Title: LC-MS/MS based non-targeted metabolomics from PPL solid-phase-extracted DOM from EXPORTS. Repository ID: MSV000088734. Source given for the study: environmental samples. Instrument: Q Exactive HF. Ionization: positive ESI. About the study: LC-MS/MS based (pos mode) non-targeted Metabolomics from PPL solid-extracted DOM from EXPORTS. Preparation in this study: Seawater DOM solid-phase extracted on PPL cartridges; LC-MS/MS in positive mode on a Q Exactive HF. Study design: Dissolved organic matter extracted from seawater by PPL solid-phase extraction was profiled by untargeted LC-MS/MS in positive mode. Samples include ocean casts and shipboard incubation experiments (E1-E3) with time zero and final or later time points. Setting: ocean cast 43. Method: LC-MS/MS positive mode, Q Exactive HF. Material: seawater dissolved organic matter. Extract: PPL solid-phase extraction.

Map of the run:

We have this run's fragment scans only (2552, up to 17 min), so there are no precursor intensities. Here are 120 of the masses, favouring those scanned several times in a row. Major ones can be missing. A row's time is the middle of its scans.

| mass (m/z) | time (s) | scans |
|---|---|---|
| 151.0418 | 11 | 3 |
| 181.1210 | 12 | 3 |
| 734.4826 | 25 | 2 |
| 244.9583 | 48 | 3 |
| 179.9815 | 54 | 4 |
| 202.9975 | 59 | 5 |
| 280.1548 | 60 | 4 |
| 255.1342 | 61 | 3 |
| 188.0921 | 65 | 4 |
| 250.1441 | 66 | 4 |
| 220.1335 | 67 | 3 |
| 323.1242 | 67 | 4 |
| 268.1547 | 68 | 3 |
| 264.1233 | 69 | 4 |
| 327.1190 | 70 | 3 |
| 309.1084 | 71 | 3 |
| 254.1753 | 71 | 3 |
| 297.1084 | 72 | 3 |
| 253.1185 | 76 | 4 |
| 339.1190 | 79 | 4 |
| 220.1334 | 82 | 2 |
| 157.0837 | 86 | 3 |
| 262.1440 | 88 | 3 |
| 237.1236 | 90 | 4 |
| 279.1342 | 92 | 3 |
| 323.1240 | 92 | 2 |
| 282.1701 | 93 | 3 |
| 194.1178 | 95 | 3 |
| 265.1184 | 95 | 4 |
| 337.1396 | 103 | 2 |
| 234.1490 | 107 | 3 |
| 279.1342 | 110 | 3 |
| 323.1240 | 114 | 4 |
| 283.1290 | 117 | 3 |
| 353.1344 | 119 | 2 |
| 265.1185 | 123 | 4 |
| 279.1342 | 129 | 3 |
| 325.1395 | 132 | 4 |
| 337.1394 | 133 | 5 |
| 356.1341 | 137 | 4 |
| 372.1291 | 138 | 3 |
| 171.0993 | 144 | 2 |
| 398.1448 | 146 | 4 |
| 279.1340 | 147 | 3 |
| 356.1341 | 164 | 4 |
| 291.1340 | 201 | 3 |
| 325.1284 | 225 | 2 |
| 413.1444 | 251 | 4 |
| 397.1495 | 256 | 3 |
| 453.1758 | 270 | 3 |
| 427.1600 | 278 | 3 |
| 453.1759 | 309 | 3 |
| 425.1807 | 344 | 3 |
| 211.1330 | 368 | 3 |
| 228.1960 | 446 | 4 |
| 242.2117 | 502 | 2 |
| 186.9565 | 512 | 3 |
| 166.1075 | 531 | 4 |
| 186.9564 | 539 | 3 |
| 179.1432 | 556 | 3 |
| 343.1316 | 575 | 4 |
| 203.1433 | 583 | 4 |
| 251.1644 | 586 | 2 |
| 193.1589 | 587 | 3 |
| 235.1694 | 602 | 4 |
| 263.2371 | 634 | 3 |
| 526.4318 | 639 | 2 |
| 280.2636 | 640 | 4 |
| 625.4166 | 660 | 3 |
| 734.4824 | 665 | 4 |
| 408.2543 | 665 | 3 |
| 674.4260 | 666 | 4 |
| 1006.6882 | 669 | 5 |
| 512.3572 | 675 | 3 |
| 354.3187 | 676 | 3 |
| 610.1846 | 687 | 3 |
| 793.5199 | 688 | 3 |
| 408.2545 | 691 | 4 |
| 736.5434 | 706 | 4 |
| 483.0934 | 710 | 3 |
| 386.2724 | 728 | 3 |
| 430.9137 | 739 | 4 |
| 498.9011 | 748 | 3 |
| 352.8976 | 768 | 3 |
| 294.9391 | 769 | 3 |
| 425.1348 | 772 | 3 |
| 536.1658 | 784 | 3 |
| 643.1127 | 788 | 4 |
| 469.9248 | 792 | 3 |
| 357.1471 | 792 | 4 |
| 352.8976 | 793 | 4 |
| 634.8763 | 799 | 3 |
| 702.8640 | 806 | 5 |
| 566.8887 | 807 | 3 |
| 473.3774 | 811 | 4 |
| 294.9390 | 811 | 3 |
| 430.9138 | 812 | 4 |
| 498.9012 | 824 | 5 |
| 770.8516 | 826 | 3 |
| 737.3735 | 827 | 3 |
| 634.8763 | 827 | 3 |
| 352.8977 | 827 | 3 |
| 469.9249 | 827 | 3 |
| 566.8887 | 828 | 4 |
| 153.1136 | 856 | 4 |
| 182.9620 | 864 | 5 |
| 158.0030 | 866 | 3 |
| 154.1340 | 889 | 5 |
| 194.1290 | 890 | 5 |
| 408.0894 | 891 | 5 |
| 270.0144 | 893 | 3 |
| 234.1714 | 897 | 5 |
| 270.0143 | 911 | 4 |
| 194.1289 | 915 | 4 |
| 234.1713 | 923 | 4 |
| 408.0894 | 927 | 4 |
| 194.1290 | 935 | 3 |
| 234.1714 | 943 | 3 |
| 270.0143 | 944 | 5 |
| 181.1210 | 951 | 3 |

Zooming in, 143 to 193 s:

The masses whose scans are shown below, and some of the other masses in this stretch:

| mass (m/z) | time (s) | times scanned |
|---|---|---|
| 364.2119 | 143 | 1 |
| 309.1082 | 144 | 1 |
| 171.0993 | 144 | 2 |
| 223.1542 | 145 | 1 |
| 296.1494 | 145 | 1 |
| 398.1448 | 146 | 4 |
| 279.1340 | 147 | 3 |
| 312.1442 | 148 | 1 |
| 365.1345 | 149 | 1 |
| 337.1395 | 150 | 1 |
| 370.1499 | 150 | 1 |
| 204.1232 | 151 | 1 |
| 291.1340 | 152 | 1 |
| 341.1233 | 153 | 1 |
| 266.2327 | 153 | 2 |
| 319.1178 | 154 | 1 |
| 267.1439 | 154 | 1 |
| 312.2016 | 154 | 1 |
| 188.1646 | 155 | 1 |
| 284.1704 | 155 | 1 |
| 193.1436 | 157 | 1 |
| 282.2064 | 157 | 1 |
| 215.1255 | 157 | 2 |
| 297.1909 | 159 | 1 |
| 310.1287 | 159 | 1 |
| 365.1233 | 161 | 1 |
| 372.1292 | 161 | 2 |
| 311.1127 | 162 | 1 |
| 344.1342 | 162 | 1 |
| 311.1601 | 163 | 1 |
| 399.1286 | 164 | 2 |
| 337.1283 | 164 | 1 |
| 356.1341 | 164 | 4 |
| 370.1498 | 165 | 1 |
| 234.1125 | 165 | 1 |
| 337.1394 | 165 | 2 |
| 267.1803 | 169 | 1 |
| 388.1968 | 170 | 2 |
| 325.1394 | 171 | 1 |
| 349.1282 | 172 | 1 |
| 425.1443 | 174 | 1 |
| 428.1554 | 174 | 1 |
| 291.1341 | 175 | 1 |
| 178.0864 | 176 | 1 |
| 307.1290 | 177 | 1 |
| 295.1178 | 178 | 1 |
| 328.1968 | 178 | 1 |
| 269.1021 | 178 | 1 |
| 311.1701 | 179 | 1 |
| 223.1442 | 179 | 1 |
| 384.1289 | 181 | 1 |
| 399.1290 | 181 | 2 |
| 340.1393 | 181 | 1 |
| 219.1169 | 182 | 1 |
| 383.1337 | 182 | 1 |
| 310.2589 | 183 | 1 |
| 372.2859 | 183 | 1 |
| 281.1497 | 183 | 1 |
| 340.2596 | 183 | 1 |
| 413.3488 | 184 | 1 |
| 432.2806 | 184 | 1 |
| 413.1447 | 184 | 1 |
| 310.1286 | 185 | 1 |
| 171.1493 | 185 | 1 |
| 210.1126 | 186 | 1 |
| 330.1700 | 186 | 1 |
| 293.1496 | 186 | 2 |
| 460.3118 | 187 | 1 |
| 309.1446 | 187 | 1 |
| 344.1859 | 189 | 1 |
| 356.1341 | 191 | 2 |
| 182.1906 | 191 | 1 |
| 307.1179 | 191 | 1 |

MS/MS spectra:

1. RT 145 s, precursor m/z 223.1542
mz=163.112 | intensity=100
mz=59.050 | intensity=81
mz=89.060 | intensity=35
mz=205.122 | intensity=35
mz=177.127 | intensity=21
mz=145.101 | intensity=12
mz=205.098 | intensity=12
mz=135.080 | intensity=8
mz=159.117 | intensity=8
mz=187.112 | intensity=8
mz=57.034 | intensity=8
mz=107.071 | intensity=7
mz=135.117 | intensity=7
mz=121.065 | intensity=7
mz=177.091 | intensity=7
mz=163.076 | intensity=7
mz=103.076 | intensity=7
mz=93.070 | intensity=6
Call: Ion C10H23O5+, likely [M+H]+ of C10H22O5; structure open.

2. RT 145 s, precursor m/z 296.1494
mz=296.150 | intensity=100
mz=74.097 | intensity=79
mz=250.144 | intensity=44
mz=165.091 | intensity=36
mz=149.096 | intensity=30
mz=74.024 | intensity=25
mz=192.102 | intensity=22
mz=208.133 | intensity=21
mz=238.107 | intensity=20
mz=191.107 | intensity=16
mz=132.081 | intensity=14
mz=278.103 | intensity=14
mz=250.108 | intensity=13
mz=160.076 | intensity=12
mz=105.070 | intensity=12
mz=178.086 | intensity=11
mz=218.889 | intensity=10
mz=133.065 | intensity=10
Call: Ion C15H22NO5+, likely [M+H]+ of C15H21NO5; structure open. Confidence 0.94.
Peaks:
  74.024 C2H4NO2+
  74.097 C4H12N+
  105.070 C8H9+
  132.081 C9H10N+
  133.065 C9H9O+
  149.096 C10H13O+
  160.076 C10H10NO+
  165.091 C10H13O2+
  191.107 C12H15O2+
  192.102 C11H14NO2+
  250.108 C13H16NO4+ loss of C2H6O
  250.144 C14H20NO3+ loss of CH2O2
  296.150 C15H22NO5+ (precursor)

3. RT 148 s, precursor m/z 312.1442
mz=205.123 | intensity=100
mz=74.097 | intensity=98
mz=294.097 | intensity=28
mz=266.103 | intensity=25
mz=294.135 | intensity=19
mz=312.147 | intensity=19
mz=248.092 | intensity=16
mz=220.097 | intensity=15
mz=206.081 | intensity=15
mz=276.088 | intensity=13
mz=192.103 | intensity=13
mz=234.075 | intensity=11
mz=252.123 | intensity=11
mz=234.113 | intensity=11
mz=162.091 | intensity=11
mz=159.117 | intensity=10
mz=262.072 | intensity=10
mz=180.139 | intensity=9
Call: The ion is C15H22NO6+. Confidence 0.99.
Chance of each structure for C15H21NO6 [M+H]+:
  Domoic acid, CC(=CC=CC(C)C(=O)O)C1CNC(C(=O)O)C1CC(=O)O: 9%
  CC(C)CC(NC(Cc1ccc(O)c(O)c1)C(=O)O)C(=O)O: 6%
  O=C(O)CC(C(=O)O)N(C(=O)C1CCCCC1)C(=O)C1CC1 (in silico): 3%
  none of these: 82%
Peaks:
  74.097 C4H12N+
  159.117 C12H15+
  180.139 C11H18NO+
  192.103 C11H14NO2+
  205.123 C13H17O2+
  206.081 C11H12NO3+
  220.097 C12H14NO3+ loss of C3H8O3
  234.113 C13H16NO3+ loss of C2H6O3
  248.092 C13H14NO4+
  266.103 C13H16NO5+ loss of C2H6O
  294.135 C15H20NO5+ loss of H2O
  312.147 C15H22NO6+ (precursor)

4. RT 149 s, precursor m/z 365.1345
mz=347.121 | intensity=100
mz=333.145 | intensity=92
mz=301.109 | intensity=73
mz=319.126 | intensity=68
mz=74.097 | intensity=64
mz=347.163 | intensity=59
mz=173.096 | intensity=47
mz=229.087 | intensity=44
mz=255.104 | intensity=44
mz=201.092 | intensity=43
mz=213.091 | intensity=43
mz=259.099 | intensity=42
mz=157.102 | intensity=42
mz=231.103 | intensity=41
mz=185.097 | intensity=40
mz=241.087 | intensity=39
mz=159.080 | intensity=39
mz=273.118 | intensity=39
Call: Fragments with one fitting formula: 157.102 C12H13+, 74.097 C4H12N+. No confident formula. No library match.

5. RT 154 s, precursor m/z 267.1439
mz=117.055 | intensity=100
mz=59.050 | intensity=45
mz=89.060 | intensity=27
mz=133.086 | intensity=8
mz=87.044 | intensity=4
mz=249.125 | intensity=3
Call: Ion C11H23O7+, likely [M+H]+ of C11H22O7; structure open. Confidence 0.95.
Chance of each structure for C11H22O7 [M+H]+:
  COC(=O)COCCOCCOCCOCCO: 22%
  none of these: 78%
Peaks:
  59.050 C3H7O+
  87.044 C4H7O2+
  89.060 C4H9O2+
  117.055 C5H9O3+
  133.086 C6H13O3+

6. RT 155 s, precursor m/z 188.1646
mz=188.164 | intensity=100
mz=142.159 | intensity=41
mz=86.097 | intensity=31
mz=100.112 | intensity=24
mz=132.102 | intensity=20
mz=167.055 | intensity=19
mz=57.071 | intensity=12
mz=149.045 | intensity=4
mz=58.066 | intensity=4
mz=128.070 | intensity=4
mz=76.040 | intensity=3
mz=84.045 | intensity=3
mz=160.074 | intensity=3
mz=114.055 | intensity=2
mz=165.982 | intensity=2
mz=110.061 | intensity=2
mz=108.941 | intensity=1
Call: Ion C10H22NO2+, likely [M+H]+ of C10H21NO2; structure open. Confidence 0.94. Class: Carboxylic acids and derivatives.
Chance of each structure for C10H21NO2 [M+H]+:
  2-(dibutylamino)acetic acid, CCCCN(CCCC)CC(=O)O: 36%
  none of these: 64%
Peaks:
  57.071 C4H9+
  58.066 C3H8N+
  76.040 C2H6NO2+
  84.045 C4H6NO+
  86.097 C5H12N+
  100.112 C6H14N+ loss of C4H8O2
  132.102 C6H14NO2+ loss of C4H8
  142.159 C9H20N+ loss of CH2O2
  188.164 C10H22NO2+ (precursor)

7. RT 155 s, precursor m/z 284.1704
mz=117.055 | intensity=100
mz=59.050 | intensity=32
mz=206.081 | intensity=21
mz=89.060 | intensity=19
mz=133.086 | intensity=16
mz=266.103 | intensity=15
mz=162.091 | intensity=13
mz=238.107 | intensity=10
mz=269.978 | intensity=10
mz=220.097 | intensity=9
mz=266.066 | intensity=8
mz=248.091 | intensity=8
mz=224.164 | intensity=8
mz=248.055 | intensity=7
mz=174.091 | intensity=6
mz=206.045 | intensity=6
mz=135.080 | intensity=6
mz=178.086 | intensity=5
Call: Comes out with scan 5, and the two masses fit one molecule, C11H22O7, as [M+H]+ there and [M+NH4]+ here. The ion is then C11H26NO7+.
Chance of each structure for C11H22O7 [M+NH4]+:
  COC(=O)COCCOCCOCCOCCO: 19%
  none of these: 81%
Peaks:
  59.050 C3H7O+
  89.060 C4H9O2+
  117.055 C5H9O3+
  133.086 C6H13O3+
  135.080 C9H11O+

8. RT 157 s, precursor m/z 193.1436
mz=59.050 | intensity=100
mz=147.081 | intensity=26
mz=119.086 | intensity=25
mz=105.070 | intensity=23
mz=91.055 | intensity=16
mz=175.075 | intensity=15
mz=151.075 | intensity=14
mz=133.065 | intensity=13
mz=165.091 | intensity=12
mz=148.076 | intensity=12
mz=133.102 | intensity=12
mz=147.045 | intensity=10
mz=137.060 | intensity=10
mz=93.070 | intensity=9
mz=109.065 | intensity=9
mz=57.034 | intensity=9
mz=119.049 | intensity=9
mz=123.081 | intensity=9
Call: Ion C9H21O4+, likely [M+H]+ of C9H20O4; structure open. Confidence 0.94.
Chance of each structure for C9H20O4 [M+H]+:
  2-[2-(2-hydroxypropoxy)propoxy]propan-1-ol, CC(O)COC(C)COC(C)CO: 33%
  3-[3-(3-hydroxypropoxy)propoxy]propan-1-ol, OCCCOCCCOCCCO: 7%
  none of these: 60%
Peaks:
  57.034 C3H5O+
  59.050 C3H7O+
  91.055 C7H7+
  93.070 C7H9+
  105.070 C8H9+
  109.065 C7H9O+
  123.081 C8H11O+

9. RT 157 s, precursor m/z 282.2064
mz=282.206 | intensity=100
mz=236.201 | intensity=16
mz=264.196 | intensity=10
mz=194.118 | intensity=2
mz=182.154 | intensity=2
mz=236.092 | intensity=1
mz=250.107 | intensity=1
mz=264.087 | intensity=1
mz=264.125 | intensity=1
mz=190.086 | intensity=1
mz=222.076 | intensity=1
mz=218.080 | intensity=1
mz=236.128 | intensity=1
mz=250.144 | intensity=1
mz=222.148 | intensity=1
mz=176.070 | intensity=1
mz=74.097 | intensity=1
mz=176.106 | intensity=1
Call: The ion is C16H28NO3+. A better scan would help confirm this. Confidence 0.92.
Peaks:
  74.097 C4H12N+
  194.118 C11H16NO2+ loss of C5H12O
  236.201 C15H26NO+ loss of CH2O2
  282.206 C16H28NO3+ (precursor)

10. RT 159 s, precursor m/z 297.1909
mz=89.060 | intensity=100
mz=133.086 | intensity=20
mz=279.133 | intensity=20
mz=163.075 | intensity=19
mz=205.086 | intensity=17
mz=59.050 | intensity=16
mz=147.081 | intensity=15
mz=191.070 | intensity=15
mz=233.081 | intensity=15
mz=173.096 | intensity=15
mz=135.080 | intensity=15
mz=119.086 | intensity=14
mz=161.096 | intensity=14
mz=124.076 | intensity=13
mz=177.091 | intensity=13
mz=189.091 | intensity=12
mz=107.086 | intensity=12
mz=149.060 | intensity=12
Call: Ion formula probably C13H29O7+. Confidence 0.84.
Peaks:
  59.050 C3H7O+
  89.060 C4H9O2+
  107.086 C8H11+
  119.086 C9H11+
  133.086 C6H13O3+
  135.080 C9H11O+
  147.081 C10H11O+
  149.060 C9H9O2+
  161.096 C11H13O+
  163.075 C10H11O2+

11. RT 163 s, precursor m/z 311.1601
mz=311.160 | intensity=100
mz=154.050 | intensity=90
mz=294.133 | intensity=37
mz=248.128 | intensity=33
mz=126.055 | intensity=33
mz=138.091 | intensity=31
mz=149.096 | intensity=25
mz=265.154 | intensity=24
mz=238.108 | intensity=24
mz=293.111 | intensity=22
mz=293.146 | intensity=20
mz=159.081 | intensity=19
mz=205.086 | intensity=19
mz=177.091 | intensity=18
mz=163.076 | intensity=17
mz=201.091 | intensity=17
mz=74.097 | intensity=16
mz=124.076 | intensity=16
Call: Ion formula probably C15H23N2O5+. Confidence 0.87.
Peaks:
  74.097 C4H12N+
  124.076 C7H10NO+
  126.055 C6H8NO2+
  138.091 C8H12NO+
  149.096 C10H13O+
  154.050 C7H8NO3+
  159.081 C11H11O+
  163.076 C10H11O2+
  177.091 C11H13O2+
  201.091 C13H13O2+
  205.086 C12H13O3+
  238.108 C12H16NO4+ loss of C3H7NO
  248.128 C14H18NO3+ loss of CH5NO2
  311.160 C15H23N2O5+ (precursor)

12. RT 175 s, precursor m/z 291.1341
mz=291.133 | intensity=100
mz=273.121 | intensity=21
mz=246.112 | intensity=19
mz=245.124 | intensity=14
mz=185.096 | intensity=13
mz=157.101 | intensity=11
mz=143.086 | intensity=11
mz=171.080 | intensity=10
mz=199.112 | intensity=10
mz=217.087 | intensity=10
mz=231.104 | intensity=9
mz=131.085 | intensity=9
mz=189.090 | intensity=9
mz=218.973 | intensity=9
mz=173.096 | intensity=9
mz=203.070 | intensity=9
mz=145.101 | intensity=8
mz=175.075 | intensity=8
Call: Neutral losses: CH3NO to 246.112. No confident formula. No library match.

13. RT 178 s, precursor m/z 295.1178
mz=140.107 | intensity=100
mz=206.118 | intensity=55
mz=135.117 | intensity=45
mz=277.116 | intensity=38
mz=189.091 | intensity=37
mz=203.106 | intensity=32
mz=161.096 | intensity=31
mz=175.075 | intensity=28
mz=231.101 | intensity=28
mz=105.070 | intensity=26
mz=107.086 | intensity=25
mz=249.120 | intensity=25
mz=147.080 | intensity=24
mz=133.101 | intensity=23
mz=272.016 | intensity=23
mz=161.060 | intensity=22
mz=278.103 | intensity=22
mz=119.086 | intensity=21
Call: Neutral losses: C6H8O6 to 119.086. Fragments with one fitting formula: 140.107 C8H14NO+, 135.117 C10H15+, 133.101 C10H13+, 119.086 C9H11+, 107.086 C8H11+, 105.070 C8H9+. No confident formula. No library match.

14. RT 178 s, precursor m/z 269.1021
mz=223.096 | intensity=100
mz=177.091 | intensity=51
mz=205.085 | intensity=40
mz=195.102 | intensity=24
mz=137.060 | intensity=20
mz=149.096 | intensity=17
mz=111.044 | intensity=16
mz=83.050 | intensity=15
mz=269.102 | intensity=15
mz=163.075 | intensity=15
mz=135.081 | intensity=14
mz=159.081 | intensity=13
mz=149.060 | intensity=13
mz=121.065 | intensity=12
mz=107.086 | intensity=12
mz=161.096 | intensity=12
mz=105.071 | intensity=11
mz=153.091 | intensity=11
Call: Ion C13H17O6+, likely [M+H]+ of C13H16O6; structure open. Confidence 0.85.
Peaks:
  83.050 C5H7O+
  105.071 C8H9+
  107.086 C8H11+
  111.044 C6H7O2+
  121.065 C8H9O+
  135.081 C9H11O+
  137.060 C8H9O2+
  149.060 C9H9O2+
  149.096 C10H13O+
  153.091 C9H13O2+
  159.081 C11H11O+
  161.096 C11H13O+
  163.075 C10H11O2+
  177.091 C11H13O2+ loss of C2H4O4
  195.102 C11H15O3+ loss of C2H2O3
  269.102 C13H17O6+ (precursor)

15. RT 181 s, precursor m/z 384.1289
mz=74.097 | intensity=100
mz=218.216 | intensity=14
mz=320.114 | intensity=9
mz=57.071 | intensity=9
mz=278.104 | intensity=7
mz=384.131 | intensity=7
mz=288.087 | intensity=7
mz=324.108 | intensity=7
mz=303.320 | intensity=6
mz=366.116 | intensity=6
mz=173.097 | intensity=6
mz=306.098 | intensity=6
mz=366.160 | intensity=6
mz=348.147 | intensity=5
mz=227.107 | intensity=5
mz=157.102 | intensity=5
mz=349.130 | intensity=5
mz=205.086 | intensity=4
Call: Ion C17H22NO9+, likely [M+H]+ of C17H21NO9; structure open. A better scan would help confirm this. Confidence 0.71.
Peaks:
  57.071 C4H9+
  74.097 C4H12N+
  157.102 C12H13+
  173.097 C12H13O+
  227.107 C15H15O2+
  278.104 C14H16NO5+
  288.087 C15H14NO5+
  306.098 C15H16NO6+ loss of C2H6O3
  320.114 C16H18NO6+ loss of CH2O2 + H2O
  384.131 C17H22NO9+ (precursor)

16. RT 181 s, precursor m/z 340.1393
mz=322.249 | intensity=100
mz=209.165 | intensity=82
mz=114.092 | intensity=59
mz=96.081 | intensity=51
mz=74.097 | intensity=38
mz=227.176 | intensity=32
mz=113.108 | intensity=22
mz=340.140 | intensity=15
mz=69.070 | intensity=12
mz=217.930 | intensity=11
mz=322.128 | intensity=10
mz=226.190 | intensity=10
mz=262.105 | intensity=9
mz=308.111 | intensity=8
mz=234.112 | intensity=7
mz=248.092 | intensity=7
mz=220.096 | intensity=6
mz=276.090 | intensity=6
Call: Ion formula probably C16H22NO7+. A better scan would help confirm this.

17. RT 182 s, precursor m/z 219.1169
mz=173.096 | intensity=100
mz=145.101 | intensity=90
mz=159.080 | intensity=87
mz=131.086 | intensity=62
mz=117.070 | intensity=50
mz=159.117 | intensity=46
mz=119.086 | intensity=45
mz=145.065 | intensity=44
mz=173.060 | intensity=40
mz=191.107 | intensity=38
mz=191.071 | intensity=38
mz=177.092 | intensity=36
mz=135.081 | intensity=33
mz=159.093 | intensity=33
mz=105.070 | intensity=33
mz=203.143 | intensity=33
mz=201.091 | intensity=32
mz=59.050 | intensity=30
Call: Fragments with one fitting formula: 59.050 C3H7O+. No confident formula. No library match.

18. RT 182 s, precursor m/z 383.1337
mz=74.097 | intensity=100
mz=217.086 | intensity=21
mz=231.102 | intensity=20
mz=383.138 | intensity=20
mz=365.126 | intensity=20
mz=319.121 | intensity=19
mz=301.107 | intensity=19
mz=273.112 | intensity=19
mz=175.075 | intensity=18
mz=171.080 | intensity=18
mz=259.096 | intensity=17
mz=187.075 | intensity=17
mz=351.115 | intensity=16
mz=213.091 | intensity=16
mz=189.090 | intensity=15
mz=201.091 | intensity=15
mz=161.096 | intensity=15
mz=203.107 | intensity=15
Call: Ion C18H23O9+, likely [M+H]+ of C18H22O9; structure open. Confidence 0.91.
Peaks:
  161.096 C11H13O+
  171.080 C12H11O+
  175.075 C11H11O2+
  201.091 C13H13O2+
  203.107 C13H15O2+
  213.091 C14H13O2+
  217.086 C13H13O3+
  231.102 C14H15O3+
  273.112 C16H17O4+
  383.138 C18H23O9+ (precursor)

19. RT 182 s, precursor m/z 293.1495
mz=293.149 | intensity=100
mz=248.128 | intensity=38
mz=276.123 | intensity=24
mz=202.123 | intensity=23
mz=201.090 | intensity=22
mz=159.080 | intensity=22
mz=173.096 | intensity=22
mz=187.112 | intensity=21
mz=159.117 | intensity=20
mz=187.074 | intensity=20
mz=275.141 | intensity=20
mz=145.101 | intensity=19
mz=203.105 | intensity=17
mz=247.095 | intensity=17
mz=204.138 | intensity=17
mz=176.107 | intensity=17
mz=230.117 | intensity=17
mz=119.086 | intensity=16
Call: The ion is C15H21N2O4+. Confidence 0.98.
Chance of each structure for C15H20N2O4 [M+H]+:
  Bripiodionen, CC(C)C1OC(=C2C(=O)C(CC(N)=O)N=C2O)C=CC1C: 16%
  Epiderstatin, CC1CC(C)C(O)=NC1=CC(=O)CC1CC(=O)N=C(O)C1: 13%
  CC1CC(C)C(O)=C(C(=N)CC2CC(=O)NC(=O)C2)C1=O: 4%
  none of these: 67%
Peaks:
  119.086 C9H11+
  145.101 C11H13+
  159.117 C12H15+
  173.096 C12H13O+
  176.107 C11H14NO+
  187.112 C13H15O+
  202.123 C13H16NO+ loss of C2H5NO3
  230.117 C14H16NO2+ loss of CH5NO2
  248.128 C14H18NO3+ loss of CH3NO
  275.141 C15H19N2O3+ loss of H2O
  293.149 C15H21N2O4+ (precursor)

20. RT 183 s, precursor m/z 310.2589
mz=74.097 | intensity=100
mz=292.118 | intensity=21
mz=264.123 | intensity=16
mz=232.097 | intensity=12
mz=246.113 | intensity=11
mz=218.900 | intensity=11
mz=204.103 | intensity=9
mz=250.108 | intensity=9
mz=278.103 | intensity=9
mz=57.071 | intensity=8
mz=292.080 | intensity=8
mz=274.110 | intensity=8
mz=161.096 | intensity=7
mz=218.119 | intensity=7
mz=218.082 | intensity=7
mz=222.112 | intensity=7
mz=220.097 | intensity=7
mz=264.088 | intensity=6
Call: Fragments with one fitting formula: 74.097 C4H12N+, 57.071 C4H9+. No confident formula. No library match.

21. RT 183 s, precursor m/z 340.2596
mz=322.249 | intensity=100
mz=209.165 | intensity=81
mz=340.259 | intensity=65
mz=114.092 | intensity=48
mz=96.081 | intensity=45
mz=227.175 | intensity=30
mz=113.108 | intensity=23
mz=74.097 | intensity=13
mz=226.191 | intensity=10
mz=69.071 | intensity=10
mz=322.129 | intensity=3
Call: The ion is C18H34N3O3+. Confidence 0.99.
Peaks:
  69.071 C5H9+
  74.097 C4H12N+
  96.081 C6H10N+
  113.108 C6H13N2+
  114.092 C6H12NO+
  209.165 C12H21N2O+
  227.175 C12H23N2O2+
  340.259 C18H34N3O3+ (precursor)

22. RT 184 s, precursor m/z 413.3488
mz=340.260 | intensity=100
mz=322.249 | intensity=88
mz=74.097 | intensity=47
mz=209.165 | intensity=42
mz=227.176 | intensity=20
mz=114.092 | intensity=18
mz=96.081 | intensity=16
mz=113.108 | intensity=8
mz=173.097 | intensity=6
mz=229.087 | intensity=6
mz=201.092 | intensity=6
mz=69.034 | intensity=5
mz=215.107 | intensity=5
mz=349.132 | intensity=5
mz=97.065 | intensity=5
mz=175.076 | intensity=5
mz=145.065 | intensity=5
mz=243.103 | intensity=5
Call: Fragments with one fitting formula: 114.092 C6H12NO+, 113.108 C6H13N2+, 97.065 C6H9O+, 96.081 C6H10N+. No confident formula. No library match.

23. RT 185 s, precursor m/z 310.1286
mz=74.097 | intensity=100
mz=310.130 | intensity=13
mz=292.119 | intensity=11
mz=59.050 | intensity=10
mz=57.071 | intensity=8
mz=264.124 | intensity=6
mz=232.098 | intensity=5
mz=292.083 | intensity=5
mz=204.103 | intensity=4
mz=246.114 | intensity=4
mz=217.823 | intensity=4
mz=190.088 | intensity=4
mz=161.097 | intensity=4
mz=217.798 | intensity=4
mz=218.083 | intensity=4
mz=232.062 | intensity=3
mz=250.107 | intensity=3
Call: Ion C15H20NO6+, likely [M+H]+ of C15H19NO6; structure open. Confidence 0.83.
Peaks:
  57.071 C4H9+
  59.050 C3H7O+
  74.097 C4H12N+
  204.103 C12H14NO2+
  232.098 C13H14NO3+ loss of C2H6O3
  246.114 C14H16NO3+ loss of CH2O2 + H2O
  264.124 C14H18NO4+ loss of CH2O2
  292.119 C15H18NO5+ loss of H2O
  310.130 C15H20NO6+ (precursor)

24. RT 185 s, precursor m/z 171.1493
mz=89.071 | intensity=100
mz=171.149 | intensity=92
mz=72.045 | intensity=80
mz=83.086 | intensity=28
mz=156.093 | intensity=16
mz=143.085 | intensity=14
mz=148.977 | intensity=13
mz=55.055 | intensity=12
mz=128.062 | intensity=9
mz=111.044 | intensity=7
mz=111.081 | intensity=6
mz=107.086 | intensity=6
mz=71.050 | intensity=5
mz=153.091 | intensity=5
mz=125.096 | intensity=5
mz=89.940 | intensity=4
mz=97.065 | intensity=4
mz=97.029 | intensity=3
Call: [M+H]+ of C9H18N2O; best candidate, uncertain: 3-Cyclohexyl-1,1-dimethylurea, CN(C)C(=O)NC1CCCCC1. Confidence 0.53.
Chance of each structure for C9H18N2O [M+H]+:
  3-Cyclohexyl-1,1-dimethylurea, CN(C)C(=O)NC1CCCCC1: 53%
  none of these: 47%
Peaks:
  55.055 C4H7+
  71.050 C4H7O+
  72.045 C3H6NO+ loss of C6H13N
  83.086 C6H11+ loss of C3H8N2O
  89.071 C3H9N2O+ loss of C6H10
  107.086 C8H11+
  111.081 C7H11O+ loss of C2H8N2
  125.096 C8H13O+ loss of CH6N2
  171.149 C9H19N2O+ (precursor)

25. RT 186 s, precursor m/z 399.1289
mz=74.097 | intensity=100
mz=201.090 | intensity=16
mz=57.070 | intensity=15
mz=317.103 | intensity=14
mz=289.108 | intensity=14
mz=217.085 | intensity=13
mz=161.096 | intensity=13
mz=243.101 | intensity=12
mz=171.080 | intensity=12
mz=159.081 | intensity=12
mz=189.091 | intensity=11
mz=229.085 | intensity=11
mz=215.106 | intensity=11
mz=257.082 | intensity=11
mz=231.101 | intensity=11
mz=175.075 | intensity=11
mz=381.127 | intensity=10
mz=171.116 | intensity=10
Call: Ion formula probably C18H23O10+. A better scan would help confirm this.

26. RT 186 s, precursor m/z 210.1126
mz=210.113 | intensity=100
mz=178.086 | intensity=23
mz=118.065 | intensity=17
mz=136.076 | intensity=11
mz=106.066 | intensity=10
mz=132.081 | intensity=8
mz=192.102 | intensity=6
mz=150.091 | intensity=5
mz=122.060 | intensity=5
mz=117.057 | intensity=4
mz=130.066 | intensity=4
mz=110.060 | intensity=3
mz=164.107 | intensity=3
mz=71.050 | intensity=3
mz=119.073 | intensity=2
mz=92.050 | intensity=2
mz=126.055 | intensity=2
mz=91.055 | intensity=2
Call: Ion C11H16NO3+, likely [M+H]+ of C11H15NO3; structure open. Confidence 0.73.
Chance of each structure for C11H15NO3 [M+H]+:
  methyl 5-(1-oxidopyridin-1-ium-3-yl)pentanoate, COC(=O)CCCCc1ccc[n+]([O-])c1: 30%
  none of these: 70%
Peaks:
  71.050 C4H7O+
  91.055 C7H7+
  92.050 C6H6N+
  106.066 C7H8N+
  110.060 C6H8NO+
  117.057 C8H7N+•
  118.065 C8H8N+ loss of C3H8O3
  119.073 C8H9N+•
  122.060 C7H8NO+ loss of C4H8O2
  126.055 C6H8NO2+ loss of C5H8O
  130.066 C9H8N+
  132.081 C9H10N+ loss of C2H6O3
  136.076 C8H10NO+ loss of C3H6O2
  150.091 C9H12NO+ loss of C2H4O2
  164.107 C10H14NO+ loss of CH2O2
  178.086 C10H12NO2+ loss of CH4O
  192.102 C11H14NO2+ loss of H2O
  210.113 C11H16NO3+ (precursor)

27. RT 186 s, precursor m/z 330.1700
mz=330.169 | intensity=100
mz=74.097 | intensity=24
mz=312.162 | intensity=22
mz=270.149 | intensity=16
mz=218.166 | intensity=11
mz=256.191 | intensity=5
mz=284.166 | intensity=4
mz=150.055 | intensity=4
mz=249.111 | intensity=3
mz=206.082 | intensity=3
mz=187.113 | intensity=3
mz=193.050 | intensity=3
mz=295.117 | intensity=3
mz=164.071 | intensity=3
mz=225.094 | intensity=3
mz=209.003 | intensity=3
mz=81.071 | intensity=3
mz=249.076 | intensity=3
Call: Ion C19H24NO4+, likely [M+H]+ of C19H23NO4; structure open.

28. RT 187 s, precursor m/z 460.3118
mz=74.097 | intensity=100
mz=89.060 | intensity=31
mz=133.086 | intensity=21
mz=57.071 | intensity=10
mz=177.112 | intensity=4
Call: Ion formula probably C20H46NO10+. Confidence 0.57.
Peaks:
  57.071 C4H9+
  89.060 C4H9O2+
  133.086 C6H13O3+
  177.112 C8H17O4+

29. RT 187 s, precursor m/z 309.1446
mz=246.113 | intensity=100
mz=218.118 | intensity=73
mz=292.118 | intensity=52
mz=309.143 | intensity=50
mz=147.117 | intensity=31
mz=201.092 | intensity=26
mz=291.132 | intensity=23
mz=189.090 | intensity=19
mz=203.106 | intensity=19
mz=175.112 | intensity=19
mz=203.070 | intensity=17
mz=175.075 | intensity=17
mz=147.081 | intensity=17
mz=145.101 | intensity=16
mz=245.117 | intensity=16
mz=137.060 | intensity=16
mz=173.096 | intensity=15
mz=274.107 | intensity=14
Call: Neutral losses: NH3 to 292.118, H2O + NH3 to 274.107. Fragments with one fitting formula: 147.117 C11H15+, 145.101 C11H13+. No confident formula. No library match.

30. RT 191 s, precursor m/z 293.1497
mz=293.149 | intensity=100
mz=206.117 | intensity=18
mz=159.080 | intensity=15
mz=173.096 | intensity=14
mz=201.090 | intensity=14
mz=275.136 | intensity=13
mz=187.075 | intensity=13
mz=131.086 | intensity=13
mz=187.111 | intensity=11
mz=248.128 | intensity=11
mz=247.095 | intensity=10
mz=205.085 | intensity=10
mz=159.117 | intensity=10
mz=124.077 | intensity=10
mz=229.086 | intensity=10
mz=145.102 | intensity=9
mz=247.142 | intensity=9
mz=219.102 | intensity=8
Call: Ion formula probably C15H21N2O4+. A better scan would help confirm this. Confidence 0.82.
Peaks:
  124.077 C7H10NO+
  131.086 C10H11+
  145.102 C11H13+
  159.080 C11H11O+
  159.117 C12H15+
  173.096 C12H13O+
  187.075 C12H11O2+
  219.102 C13H15O3+ loss of C2H6N2O
  229.086 C14H13O3+
  293.149 C15H21N2O4+ (precursor)

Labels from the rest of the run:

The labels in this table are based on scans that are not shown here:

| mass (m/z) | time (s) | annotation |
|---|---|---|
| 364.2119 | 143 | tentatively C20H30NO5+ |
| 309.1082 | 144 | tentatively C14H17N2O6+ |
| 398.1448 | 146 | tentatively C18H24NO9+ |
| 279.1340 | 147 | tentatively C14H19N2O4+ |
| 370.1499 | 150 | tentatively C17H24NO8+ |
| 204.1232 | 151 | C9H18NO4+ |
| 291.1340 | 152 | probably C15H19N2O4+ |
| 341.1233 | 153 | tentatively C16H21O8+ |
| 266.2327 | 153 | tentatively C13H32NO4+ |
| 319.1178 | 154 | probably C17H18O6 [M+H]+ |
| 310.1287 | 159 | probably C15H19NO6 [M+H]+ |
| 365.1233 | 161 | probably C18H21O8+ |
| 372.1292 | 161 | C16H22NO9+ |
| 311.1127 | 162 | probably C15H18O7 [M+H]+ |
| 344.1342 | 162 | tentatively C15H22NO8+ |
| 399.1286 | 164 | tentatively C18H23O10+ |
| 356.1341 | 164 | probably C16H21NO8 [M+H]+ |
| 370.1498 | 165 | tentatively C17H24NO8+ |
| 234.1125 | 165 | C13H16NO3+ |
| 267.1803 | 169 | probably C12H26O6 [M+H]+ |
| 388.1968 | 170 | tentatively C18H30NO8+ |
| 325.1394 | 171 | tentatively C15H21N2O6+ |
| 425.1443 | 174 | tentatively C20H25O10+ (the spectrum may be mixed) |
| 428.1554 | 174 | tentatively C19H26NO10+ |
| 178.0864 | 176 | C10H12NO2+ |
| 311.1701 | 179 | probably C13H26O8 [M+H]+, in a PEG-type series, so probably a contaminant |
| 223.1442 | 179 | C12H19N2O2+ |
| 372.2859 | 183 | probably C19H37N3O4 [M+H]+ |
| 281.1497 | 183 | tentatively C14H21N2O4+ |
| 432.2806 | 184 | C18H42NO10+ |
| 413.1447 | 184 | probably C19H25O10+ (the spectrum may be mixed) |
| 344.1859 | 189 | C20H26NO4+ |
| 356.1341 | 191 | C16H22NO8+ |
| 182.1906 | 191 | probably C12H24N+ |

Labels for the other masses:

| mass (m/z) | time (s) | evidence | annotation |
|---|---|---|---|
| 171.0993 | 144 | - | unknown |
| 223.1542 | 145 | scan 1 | probably C10H22O5 [M+H]+ |
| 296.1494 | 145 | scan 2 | probably C15H21NO5 [M+H]+ |
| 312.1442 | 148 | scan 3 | C15H22NO6+ |
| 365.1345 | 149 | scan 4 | unknown |
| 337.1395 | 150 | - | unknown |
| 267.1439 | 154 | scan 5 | probably C11H22O7 [M+H]+, in a PEG-type series, so probably a contaminant |
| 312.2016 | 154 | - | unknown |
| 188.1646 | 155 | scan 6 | probably C10H21NO2 [M+H]+ |
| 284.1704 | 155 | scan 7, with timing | probably [M+NH4]+ of the molecule that gives 267.1439 (C11H22O7), in a PEG-type series, so probably a contaminant |
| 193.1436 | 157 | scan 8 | probably C9H20O4 [M+H]+ |
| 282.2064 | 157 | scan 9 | probably C16H28NO3+ |
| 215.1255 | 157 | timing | probably [M+Na]+ of the molecule that gives 193.1436 (C9H20O4) |
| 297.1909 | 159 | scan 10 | tentatively C13H29O7+ |
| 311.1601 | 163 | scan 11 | tentatively C15H23N2O5+ |
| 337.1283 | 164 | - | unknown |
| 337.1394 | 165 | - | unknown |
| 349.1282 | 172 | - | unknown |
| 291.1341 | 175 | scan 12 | unknown |
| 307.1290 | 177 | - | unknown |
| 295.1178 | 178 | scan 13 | unknown |
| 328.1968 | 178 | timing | probably [M+NH4]+ of the molecule that gives 311.1701 (C13H26O8), in a PEG-type series, so probably a contaminant |
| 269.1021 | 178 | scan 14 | probably C13H16O6 [M+H]+ |
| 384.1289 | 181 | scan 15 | probably C17H21NO9 [M+H]+ |
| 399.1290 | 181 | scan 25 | tentatively C18H23O10+ |
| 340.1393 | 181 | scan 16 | tentatively C16H22NO7+ |
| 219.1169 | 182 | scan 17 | unknown |
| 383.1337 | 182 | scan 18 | probably C18H22O9 [M+H]+ |
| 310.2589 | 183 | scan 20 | unknown |
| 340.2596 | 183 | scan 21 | C18H34N3O3+ |
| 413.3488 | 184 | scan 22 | unknown |
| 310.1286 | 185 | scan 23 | probably C15H19NO6 [M+H]+ |
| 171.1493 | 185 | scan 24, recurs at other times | tentatively 3-Cyclohexyl-1,1-dimethylurea, C9H18N2O [M+H]+ (perhaps background, or a peak's tail) |
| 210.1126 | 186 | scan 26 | probably C11H15NO3 [M+H]+ |
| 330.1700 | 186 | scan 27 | probably C19H23NO4 [M+H]+ |
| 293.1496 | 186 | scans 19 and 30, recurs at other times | C15H21N2O4+ (perhaps background, or a peak's tail) |
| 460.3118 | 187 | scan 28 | tentatively C20H46NO10+, in a PEG-type series, so probably a contaminant |
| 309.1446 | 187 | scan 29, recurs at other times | unknown (perhaps background, or a peak's tail) |
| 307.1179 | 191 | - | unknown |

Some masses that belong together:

- At 154 s, 2 masses probably come from one molecule, C11H22O7, in a PEG-type series, so probably a contaminant: 267.1439 [M+H]+ and 284.1704 [M+NH4]+.
- At 157 s, 2 masses probably come from one molecule, C9H20O4: 193.1436 [M+H]+ and 215.1255 [M+Na]+.
- At 179 s, 2 masses probably come from one molecule, C13H26O8, in a PEG-type series, so probably a contaminant: 311.1701 [M+H]+ and 328.1968 [M+NH4]+.